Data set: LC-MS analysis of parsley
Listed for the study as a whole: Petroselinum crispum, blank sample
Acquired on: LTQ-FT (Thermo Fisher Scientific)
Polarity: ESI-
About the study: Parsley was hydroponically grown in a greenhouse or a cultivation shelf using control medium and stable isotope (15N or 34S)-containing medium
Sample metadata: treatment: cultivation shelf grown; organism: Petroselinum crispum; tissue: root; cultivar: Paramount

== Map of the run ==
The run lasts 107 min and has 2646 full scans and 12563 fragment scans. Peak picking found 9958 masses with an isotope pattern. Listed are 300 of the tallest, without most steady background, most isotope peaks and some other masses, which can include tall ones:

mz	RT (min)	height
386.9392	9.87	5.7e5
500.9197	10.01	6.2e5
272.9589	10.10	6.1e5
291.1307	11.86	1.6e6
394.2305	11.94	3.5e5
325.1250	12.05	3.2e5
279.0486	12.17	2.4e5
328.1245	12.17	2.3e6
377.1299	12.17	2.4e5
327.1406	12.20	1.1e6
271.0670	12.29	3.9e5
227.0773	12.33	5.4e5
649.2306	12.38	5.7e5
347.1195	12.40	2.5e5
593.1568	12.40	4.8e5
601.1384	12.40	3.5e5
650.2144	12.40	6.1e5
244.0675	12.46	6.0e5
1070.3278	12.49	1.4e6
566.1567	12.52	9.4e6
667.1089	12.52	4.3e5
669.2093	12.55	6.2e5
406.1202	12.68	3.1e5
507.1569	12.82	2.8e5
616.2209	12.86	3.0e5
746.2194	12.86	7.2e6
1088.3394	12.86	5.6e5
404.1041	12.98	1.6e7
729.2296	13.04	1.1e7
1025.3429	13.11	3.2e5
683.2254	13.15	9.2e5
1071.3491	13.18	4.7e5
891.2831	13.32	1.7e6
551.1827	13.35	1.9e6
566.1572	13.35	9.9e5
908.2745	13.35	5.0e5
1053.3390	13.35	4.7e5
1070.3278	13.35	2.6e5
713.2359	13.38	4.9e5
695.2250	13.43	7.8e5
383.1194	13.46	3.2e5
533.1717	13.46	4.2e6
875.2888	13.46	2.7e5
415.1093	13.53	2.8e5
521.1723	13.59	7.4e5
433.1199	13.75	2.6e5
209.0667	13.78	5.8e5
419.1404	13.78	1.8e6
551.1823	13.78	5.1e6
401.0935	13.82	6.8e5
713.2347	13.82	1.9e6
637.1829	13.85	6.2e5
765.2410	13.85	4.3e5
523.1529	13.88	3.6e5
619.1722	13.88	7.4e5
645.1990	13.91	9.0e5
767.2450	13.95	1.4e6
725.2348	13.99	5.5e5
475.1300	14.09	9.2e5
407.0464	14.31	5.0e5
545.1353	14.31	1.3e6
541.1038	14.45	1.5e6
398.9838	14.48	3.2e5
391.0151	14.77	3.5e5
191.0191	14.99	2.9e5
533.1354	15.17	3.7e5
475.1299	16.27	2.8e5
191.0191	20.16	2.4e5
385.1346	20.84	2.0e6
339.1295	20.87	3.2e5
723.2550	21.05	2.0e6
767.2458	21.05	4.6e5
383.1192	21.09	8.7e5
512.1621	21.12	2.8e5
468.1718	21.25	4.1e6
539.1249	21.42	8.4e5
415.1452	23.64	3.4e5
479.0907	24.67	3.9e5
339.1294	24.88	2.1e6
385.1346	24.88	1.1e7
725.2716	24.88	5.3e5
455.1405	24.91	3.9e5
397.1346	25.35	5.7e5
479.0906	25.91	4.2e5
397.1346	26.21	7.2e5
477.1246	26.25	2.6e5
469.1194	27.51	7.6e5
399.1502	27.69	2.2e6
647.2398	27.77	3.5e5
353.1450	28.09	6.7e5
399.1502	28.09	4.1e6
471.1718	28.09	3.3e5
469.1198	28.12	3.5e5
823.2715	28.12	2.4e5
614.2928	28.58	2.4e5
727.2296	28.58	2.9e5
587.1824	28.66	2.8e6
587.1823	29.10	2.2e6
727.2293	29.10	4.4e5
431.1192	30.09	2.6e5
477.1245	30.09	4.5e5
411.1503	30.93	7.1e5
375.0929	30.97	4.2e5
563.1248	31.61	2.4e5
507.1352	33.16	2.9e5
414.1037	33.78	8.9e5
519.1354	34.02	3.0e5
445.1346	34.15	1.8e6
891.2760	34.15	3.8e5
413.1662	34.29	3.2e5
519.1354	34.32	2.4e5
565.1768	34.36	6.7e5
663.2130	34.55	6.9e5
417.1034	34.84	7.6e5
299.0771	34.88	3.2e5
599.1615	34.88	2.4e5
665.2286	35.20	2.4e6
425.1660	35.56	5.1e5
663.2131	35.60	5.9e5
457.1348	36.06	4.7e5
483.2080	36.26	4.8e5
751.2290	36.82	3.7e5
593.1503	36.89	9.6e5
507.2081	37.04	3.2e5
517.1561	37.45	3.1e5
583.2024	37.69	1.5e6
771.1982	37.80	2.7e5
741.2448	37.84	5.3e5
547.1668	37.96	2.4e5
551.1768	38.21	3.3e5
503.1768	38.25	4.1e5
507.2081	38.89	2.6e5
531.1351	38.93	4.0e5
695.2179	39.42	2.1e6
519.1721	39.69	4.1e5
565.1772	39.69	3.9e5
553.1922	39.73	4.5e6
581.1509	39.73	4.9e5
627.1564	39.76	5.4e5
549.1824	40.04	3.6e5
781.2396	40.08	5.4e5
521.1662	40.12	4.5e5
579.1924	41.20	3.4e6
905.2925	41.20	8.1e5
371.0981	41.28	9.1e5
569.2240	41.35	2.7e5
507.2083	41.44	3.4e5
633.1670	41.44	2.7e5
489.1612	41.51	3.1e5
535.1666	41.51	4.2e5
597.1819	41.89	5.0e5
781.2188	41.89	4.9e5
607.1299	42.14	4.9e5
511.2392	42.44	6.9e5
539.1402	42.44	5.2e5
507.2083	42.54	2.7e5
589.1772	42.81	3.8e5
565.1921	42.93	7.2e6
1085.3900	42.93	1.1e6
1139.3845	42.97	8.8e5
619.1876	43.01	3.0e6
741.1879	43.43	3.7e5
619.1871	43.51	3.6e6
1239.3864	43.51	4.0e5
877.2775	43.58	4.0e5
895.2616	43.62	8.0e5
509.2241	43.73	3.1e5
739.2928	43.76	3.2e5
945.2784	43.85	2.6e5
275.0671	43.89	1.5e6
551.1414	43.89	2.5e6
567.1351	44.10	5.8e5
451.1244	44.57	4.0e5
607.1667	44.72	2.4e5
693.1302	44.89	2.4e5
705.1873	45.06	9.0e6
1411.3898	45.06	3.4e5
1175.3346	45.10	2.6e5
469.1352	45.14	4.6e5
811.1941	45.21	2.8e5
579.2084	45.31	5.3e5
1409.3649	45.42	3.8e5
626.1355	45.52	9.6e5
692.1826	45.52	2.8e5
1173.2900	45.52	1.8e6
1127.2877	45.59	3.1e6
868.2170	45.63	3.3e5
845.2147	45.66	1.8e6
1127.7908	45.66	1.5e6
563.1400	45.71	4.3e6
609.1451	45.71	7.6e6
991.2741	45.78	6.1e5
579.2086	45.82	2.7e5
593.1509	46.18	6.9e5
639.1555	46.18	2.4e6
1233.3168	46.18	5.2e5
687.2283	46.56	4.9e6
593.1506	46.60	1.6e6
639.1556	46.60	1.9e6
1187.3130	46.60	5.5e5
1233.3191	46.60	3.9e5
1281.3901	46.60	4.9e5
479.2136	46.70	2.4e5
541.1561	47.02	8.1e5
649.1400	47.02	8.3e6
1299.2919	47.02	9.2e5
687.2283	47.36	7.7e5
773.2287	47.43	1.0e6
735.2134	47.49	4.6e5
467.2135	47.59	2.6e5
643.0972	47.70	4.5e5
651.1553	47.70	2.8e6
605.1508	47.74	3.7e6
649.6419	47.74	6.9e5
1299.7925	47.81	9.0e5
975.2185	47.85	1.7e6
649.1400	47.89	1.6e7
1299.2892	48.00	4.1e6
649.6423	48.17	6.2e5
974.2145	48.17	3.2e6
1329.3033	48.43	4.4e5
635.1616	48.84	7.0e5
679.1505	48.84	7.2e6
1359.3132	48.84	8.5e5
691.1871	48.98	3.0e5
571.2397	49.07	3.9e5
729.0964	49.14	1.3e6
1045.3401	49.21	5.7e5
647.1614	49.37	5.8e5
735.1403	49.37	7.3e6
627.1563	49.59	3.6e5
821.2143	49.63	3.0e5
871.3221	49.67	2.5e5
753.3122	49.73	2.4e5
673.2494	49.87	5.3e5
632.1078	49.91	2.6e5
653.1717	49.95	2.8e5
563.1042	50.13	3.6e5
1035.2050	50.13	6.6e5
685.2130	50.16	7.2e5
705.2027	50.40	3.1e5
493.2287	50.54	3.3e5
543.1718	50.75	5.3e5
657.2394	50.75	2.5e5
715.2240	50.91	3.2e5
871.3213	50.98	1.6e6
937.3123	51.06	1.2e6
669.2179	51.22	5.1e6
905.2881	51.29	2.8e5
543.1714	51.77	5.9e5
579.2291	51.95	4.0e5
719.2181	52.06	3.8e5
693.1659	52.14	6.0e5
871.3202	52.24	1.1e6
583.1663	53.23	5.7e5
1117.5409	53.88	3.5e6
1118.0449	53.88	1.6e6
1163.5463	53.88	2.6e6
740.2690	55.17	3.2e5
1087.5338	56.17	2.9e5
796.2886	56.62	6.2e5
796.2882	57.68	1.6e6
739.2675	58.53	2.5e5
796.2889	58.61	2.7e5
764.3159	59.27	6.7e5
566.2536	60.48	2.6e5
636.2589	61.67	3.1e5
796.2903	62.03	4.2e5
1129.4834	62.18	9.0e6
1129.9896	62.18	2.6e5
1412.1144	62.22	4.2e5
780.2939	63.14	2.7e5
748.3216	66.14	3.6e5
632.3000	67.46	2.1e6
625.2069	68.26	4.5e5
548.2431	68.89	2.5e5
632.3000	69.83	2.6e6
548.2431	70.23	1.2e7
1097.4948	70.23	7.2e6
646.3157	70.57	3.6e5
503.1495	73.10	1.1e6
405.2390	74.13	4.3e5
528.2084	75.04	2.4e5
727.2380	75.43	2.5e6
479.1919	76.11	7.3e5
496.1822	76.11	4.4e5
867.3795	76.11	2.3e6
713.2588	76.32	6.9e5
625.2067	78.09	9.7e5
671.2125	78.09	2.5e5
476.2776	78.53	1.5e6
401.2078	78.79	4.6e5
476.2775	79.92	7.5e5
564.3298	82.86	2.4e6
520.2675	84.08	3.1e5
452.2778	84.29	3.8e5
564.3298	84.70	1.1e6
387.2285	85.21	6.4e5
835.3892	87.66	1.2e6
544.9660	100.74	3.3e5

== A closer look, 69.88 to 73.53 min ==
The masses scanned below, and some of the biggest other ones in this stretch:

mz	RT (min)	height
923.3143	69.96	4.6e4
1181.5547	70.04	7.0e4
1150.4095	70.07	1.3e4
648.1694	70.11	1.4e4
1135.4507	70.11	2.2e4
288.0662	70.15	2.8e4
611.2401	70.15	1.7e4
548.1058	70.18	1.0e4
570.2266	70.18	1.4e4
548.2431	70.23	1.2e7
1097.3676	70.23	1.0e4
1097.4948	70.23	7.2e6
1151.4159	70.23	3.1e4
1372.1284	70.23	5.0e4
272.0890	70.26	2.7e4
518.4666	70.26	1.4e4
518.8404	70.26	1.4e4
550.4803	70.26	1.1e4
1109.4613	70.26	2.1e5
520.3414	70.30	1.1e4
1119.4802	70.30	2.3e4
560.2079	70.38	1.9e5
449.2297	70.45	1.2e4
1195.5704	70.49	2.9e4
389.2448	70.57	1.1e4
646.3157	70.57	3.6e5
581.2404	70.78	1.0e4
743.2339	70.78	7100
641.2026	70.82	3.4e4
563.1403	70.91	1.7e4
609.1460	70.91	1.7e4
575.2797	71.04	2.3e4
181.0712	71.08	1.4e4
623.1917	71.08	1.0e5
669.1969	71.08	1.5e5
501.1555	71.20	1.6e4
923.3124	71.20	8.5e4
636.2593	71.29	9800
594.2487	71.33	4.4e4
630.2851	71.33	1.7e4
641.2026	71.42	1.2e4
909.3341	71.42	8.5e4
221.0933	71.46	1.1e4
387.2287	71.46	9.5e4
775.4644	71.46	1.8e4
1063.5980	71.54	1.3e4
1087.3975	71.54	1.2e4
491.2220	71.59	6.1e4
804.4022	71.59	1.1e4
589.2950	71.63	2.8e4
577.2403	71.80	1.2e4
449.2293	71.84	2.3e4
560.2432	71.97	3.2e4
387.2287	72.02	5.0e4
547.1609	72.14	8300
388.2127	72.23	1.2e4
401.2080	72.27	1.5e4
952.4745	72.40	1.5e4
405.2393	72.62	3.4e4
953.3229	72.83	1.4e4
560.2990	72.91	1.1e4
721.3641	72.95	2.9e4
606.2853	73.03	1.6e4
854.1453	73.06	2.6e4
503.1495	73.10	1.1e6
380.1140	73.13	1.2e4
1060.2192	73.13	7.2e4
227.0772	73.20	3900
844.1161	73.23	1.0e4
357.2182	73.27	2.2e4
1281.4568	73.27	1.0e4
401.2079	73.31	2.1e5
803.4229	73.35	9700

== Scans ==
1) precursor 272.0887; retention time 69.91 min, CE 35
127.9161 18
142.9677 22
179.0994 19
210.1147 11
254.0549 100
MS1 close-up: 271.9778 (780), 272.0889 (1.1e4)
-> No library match. Ranked ion formulas (unconfirmed): C10H14N3O6-, score 0.14.

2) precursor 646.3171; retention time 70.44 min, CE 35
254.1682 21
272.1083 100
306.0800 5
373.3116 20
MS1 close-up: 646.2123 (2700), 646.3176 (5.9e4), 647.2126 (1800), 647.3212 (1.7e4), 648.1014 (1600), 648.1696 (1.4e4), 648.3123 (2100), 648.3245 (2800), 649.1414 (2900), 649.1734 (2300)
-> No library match. Ranked ion formulas (unconfirmed): C33H48N3O8S-, score 0.26.

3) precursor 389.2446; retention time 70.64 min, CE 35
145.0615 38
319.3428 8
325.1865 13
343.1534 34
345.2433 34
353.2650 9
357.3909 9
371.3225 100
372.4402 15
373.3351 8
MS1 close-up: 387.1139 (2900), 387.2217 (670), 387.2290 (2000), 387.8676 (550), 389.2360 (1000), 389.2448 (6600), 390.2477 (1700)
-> Tentative composition C22H33N2O4-. Some main peaks are unassigned, so the spectrum may be mixed.

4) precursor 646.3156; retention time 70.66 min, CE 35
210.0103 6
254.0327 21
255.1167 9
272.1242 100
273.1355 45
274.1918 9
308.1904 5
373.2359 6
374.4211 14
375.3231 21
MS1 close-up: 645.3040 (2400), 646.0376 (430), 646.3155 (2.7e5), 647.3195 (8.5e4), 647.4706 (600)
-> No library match. Ranked ion formulas (unconfirmed): C33H48N3O8S-, score 0.11.

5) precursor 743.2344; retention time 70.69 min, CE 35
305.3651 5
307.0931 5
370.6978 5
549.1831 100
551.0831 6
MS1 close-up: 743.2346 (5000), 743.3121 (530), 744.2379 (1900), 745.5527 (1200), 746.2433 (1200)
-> Tentative composition C40H39O14-. Some main peaks are unassigned, so the spectrum may be mixed.

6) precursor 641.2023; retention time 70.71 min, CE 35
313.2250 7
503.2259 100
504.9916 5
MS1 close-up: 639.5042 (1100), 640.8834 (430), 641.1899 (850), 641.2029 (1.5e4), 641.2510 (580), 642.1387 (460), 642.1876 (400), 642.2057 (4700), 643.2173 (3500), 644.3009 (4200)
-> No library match. Ranked ion formulas (unconfirmed): C28H39N2O11P2-, score 0.10.

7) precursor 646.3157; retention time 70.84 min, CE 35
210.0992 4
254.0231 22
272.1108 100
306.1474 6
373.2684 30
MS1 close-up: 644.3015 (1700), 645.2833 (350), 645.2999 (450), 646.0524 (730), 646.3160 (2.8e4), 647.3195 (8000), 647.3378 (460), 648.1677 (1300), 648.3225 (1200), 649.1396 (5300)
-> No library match. No formula scored well.

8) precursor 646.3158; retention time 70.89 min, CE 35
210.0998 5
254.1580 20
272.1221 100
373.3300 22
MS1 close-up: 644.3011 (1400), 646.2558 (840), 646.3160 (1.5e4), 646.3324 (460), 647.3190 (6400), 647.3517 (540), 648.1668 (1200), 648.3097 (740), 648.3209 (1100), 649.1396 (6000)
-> Best formula C31H43F2N7O6 as [M-H]-; not identified further.
Peak assignments:
- 210.0998: C8H12N5O2-
- 272.1221: C12H16F2N3O2-

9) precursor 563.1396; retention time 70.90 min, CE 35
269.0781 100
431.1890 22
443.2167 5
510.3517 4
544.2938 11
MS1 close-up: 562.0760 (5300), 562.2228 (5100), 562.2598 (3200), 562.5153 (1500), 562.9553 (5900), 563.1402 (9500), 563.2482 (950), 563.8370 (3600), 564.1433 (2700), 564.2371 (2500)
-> Tentative composition C26H27O14-. Some main peaks are unassigned, so the spectrum may be mixed. The spectrum may be mixed.

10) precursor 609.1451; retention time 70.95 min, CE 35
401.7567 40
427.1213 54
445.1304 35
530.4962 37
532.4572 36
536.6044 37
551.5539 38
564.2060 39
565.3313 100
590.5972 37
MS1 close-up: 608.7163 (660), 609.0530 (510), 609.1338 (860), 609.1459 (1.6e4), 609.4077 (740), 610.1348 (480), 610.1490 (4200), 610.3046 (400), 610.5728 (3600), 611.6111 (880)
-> Ion formula C27H29O16-; adduct and structure open. Some main peaks are unassigned, so the spectrum may be mixed.

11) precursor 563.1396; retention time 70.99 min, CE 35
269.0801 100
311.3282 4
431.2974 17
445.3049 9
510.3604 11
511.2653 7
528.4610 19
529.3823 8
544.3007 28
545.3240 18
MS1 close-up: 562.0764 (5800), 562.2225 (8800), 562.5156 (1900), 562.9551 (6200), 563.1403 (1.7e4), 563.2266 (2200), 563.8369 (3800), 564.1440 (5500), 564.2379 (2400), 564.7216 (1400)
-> Tentative composition C26H27O14-. A better scan would help confirm this.

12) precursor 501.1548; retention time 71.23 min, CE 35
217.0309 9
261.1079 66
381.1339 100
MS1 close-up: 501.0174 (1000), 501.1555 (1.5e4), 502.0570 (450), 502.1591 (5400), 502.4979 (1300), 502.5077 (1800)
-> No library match. Ranked ion formulas (unconfirmed): C21H29N2O10S-, score 0.51. Top candidate: [M-H]- of C21H30N2O10S. Under C21H29N2O10S-: fragment formulas: 381.1339 C14H25N2O8S-, 261.1079 C14H17N2OS-, 217.0309 C3H9N2O9-.

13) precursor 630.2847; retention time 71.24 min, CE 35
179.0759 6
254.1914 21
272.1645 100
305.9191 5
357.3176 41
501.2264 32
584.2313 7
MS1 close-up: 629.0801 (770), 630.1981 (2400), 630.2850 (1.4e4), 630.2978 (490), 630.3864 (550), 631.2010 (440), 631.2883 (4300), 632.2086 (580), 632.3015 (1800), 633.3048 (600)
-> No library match. Ranked ion formulas (unconfirmed): C32H44N3O8S-, score 0.09.

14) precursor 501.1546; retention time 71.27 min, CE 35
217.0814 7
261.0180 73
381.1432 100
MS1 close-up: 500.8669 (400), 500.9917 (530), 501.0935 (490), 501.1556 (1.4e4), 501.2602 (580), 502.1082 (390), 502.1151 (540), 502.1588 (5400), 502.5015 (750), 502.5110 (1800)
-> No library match. Ranked ion formulas (unconfirmed): C21H29N2O10S-, score 0.37.

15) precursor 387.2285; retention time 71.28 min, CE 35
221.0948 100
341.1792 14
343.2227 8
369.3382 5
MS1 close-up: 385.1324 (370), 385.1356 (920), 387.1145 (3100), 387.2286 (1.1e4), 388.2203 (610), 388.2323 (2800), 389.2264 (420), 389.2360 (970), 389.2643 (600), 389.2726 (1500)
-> Tentative composition C22H31N2O4-.

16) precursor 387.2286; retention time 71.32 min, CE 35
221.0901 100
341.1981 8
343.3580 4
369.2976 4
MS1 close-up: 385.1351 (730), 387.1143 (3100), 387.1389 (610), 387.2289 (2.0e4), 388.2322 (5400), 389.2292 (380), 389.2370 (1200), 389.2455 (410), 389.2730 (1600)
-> Tentative composition C22H31N2O4-. Some main peaks are unassigned, so the spectrum may be mixed.

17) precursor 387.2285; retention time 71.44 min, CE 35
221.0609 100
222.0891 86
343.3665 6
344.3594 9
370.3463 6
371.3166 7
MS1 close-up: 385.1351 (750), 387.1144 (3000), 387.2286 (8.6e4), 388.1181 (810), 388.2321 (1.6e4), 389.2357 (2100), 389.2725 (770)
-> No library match. Ranked ion formulas (unconfirmed): C22H31N2O4-, score 0.21.

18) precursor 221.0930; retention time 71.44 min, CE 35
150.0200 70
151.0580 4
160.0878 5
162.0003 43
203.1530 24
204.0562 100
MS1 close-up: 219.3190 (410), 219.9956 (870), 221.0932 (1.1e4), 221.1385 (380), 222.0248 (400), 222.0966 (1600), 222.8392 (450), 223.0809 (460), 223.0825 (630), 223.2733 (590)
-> Tentative composition C11H13N2O3-. Some main peaks are unassigned, so the spectrum may be mixed.

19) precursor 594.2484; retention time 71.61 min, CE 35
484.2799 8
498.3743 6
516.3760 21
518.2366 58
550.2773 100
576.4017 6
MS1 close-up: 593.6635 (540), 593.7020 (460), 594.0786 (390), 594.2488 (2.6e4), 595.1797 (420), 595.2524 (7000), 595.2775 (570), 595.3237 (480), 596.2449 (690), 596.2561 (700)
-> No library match. Ranked ion formulas (unconfirmed): C34H38F2NO4S-, score 0.23.

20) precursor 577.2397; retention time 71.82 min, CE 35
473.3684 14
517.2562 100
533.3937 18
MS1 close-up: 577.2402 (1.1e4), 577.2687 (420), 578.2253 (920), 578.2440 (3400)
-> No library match. Ranked ion formulas (unconfirmed): C28H37N2O11-, score 0.30.

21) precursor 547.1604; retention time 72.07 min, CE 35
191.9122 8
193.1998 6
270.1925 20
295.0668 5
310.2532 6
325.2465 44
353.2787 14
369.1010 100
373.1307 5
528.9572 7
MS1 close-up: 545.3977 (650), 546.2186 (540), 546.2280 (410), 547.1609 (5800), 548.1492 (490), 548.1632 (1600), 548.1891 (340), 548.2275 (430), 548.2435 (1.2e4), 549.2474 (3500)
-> Tentative composition C30H27O10-.

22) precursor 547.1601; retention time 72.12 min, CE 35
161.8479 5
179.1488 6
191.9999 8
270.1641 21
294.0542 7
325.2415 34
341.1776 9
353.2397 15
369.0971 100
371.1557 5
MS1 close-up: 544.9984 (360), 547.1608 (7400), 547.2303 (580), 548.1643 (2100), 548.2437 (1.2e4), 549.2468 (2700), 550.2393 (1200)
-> Tentative composition C30H27O10-. (p = 0.54).
Peak assignments:
- 369.0971: C20H17O7- (C10H10O3 lost)
Structure candidates for C30H28O10 [M-H]-, most likely first:
- COc1cc(C2Oc3cc(-c4oc5c(CC=C(C)C)c(O)cc(O)c5c(=O)c4O)ccc3OC2CO)ccc1O: 0.18
- COc1cc(C2Oc3cc(-c4oc5cc(O)c(CC=C(C)C)c(O)c5c(=O)c4O)ccc3OC2CO)ccc1O: 0.08
- COc1cc(C2Oc3cc(-c4oc5cc(OCC=C(C)C)cc(O)c5c(=O)c4O)ccc3OC2CO)ccc1O: 0.05
- something else: 0.69

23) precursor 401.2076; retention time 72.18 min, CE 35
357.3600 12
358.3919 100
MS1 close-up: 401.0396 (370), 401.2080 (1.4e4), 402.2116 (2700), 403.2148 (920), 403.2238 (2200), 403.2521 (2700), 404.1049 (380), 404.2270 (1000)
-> Ion formula C22H29N2O5-; adduct and structure open. A better scan would help confirm this. Some main peaks are unassigned, so the spectrum may be mixed.

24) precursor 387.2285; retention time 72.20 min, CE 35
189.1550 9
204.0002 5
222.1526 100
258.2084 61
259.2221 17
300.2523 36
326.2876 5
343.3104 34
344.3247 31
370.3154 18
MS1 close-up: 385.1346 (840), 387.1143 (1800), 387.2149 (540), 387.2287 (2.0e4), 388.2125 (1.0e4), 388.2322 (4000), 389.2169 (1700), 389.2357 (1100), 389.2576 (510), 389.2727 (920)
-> Tentative composition C22H31N2O4-. Some main peaks are unassigned, so the spectrum may be mixed.

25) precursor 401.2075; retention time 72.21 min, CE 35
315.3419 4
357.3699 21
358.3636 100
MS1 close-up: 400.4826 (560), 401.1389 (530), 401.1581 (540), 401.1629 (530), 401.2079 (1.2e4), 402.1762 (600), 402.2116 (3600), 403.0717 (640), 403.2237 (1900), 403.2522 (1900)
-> Ion formula C22H29N2O5-; adduct and structure open. A better scan would help confirm this. Some main peaks are unassigned, so the spectrum may be mixed.

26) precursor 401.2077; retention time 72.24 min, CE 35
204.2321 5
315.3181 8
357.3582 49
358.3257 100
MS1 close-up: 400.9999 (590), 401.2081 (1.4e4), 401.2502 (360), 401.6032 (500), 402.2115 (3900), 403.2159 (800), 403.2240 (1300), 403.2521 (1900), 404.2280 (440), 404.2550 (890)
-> Ion formula C22H29N2O5-; adduct and structure open. A better scan would help confirm this. Some main peaks are unassigned, so the spectrum may be mixed.

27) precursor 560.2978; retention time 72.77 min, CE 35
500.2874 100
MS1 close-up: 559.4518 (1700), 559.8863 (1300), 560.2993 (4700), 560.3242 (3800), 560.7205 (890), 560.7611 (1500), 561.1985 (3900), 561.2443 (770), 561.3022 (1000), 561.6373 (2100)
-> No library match. Ranked ion formulas (unconfirmed): C27H47NO9P-, score 0.31. The spectrum may be mixed.

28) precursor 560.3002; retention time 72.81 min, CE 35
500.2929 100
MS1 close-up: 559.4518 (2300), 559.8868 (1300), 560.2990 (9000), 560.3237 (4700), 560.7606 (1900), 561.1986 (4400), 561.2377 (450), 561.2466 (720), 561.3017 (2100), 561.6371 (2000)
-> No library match. Ranked ion formulas (unconfirmed): C27H47NO9P-, score 0.57; C34H42NO6-, score 0.41. Top candidate: [M-H]- of C27H48NO9P.

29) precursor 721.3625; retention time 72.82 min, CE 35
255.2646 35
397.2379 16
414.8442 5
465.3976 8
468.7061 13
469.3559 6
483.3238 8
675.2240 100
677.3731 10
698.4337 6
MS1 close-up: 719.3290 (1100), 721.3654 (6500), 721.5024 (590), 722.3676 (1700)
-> Tentative composition C34H57O16-. A better scan would help confirm this. Some main peaks are unassigned, so the spectrum may be mixed.

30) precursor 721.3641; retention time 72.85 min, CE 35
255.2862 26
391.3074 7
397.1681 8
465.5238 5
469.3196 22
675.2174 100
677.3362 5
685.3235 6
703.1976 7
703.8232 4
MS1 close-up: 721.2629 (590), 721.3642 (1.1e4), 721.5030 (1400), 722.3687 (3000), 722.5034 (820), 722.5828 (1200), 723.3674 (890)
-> Tentative composition C34H57O16-. A better scan would help confirm this. Some main peaks are unassigned, so the spectrum may be mixed.

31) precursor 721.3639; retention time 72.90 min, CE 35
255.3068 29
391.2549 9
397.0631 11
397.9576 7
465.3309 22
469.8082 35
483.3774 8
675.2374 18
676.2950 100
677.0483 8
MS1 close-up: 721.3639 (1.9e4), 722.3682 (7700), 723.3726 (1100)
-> Tentative composition C34H57O16-. A better scan would help confirm this.

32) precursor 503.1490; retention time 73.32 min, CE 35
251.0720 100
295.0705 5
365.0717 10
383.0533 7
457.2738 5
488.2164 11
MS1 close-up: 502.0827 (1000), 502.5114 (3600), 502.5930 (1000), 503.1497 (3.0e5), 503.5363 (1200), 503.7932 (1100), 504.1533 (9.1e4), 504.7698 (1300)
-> Possibly a dimer of the ion at 251.0720. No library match. Ranked ion formulas (unconfirmed): C24H27N2O8S-, score 0.28.

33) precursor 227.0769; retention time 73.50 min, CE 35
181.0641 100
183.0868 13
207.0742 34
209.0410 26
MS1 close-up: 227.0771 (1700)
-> Ion formula C7H15O8-; adduct and structure open. This ion alone may not settle the call. Some main peaks are unassigned, so the spectrum may be mixed.

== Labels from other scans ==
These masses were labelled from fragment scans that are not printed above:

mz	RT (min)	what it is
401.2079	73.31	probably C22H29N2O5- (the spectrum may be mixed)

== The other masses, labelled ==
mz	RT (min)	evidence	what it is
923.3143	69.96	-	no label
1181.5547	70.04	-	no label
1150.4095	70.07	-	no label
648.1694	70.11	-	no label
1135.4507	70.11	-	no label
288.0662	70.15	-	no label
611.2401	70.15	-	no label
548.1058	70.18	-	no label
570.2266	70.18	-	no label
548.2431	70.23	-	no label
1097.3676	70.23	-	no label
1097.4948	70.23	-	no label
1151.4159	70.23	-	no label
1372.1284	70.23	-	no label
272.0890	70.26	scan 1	no label
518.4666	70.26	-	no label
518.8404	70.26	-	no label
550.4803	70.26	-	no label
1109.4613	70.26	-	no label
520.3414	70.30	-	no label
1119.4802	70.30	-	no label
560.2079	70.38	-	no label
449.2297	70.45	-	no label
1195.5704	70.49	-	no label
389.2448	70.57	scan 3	tentatively C22H33N2O4- (the spectrum may be mixed)
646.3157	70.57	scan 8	probably C31H43F2N7O6 [M-H]-
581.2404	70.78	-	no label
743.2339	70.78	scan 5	tentatively C40H39O14- (the spectrum may be mixed)
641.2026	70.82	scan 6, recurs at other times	no label (perhaps background, or a peak's tail)
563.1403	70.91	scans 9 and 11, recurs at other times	tentatively C26H27O14- (the spectrum may be mixed) (perhaps background, or a peak's tail)
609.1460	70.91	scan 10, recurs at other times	probably C27H29O16- (the spectrum may be mixed) (perhaps background, or a peak's tail)
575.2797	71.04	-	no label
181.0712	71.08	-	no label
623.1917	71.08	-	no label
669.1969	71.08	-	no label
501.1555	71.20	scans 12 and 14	no label
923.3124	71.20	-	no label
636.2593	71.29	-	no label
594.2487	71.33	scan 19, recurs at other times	no label (perhaps background, or a peak's tail)
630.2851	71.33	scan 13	no label
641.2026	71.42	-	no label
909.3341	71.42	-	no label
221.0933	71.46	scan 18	tentatively C11H13N2O3- (the spectrum may be mixed)
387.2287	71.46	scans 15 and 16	tentatively C22H31N2O4-
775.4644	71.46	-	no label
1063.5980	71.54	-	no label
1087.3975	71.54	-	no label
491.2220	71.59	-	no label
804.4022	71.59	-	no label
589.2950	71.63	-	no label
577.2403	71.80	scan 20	no label
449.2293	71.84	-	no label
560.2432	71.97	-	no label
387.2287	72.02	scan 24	tentatively C22H31N2O4- (the spectrum may be mixed)
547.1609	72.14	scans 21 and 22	tentatively C30H27O10-
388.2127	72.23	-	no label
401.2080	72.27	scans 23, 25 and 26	probably C22H29N2O5- (the spectrum may be mixed)
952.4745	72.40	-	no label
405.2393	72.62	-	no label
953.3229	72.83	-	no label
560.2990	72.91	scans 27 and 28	no label
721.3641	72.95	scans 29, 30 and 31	tentatively C34H57O16- (the spectrum may be mixed)
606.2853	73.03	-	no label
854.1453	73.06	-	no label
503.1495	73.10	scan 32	no label
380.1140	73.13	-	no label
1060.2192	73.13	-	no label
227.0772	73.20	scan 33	probably C7H15O8- (the spectrum may be mixed)
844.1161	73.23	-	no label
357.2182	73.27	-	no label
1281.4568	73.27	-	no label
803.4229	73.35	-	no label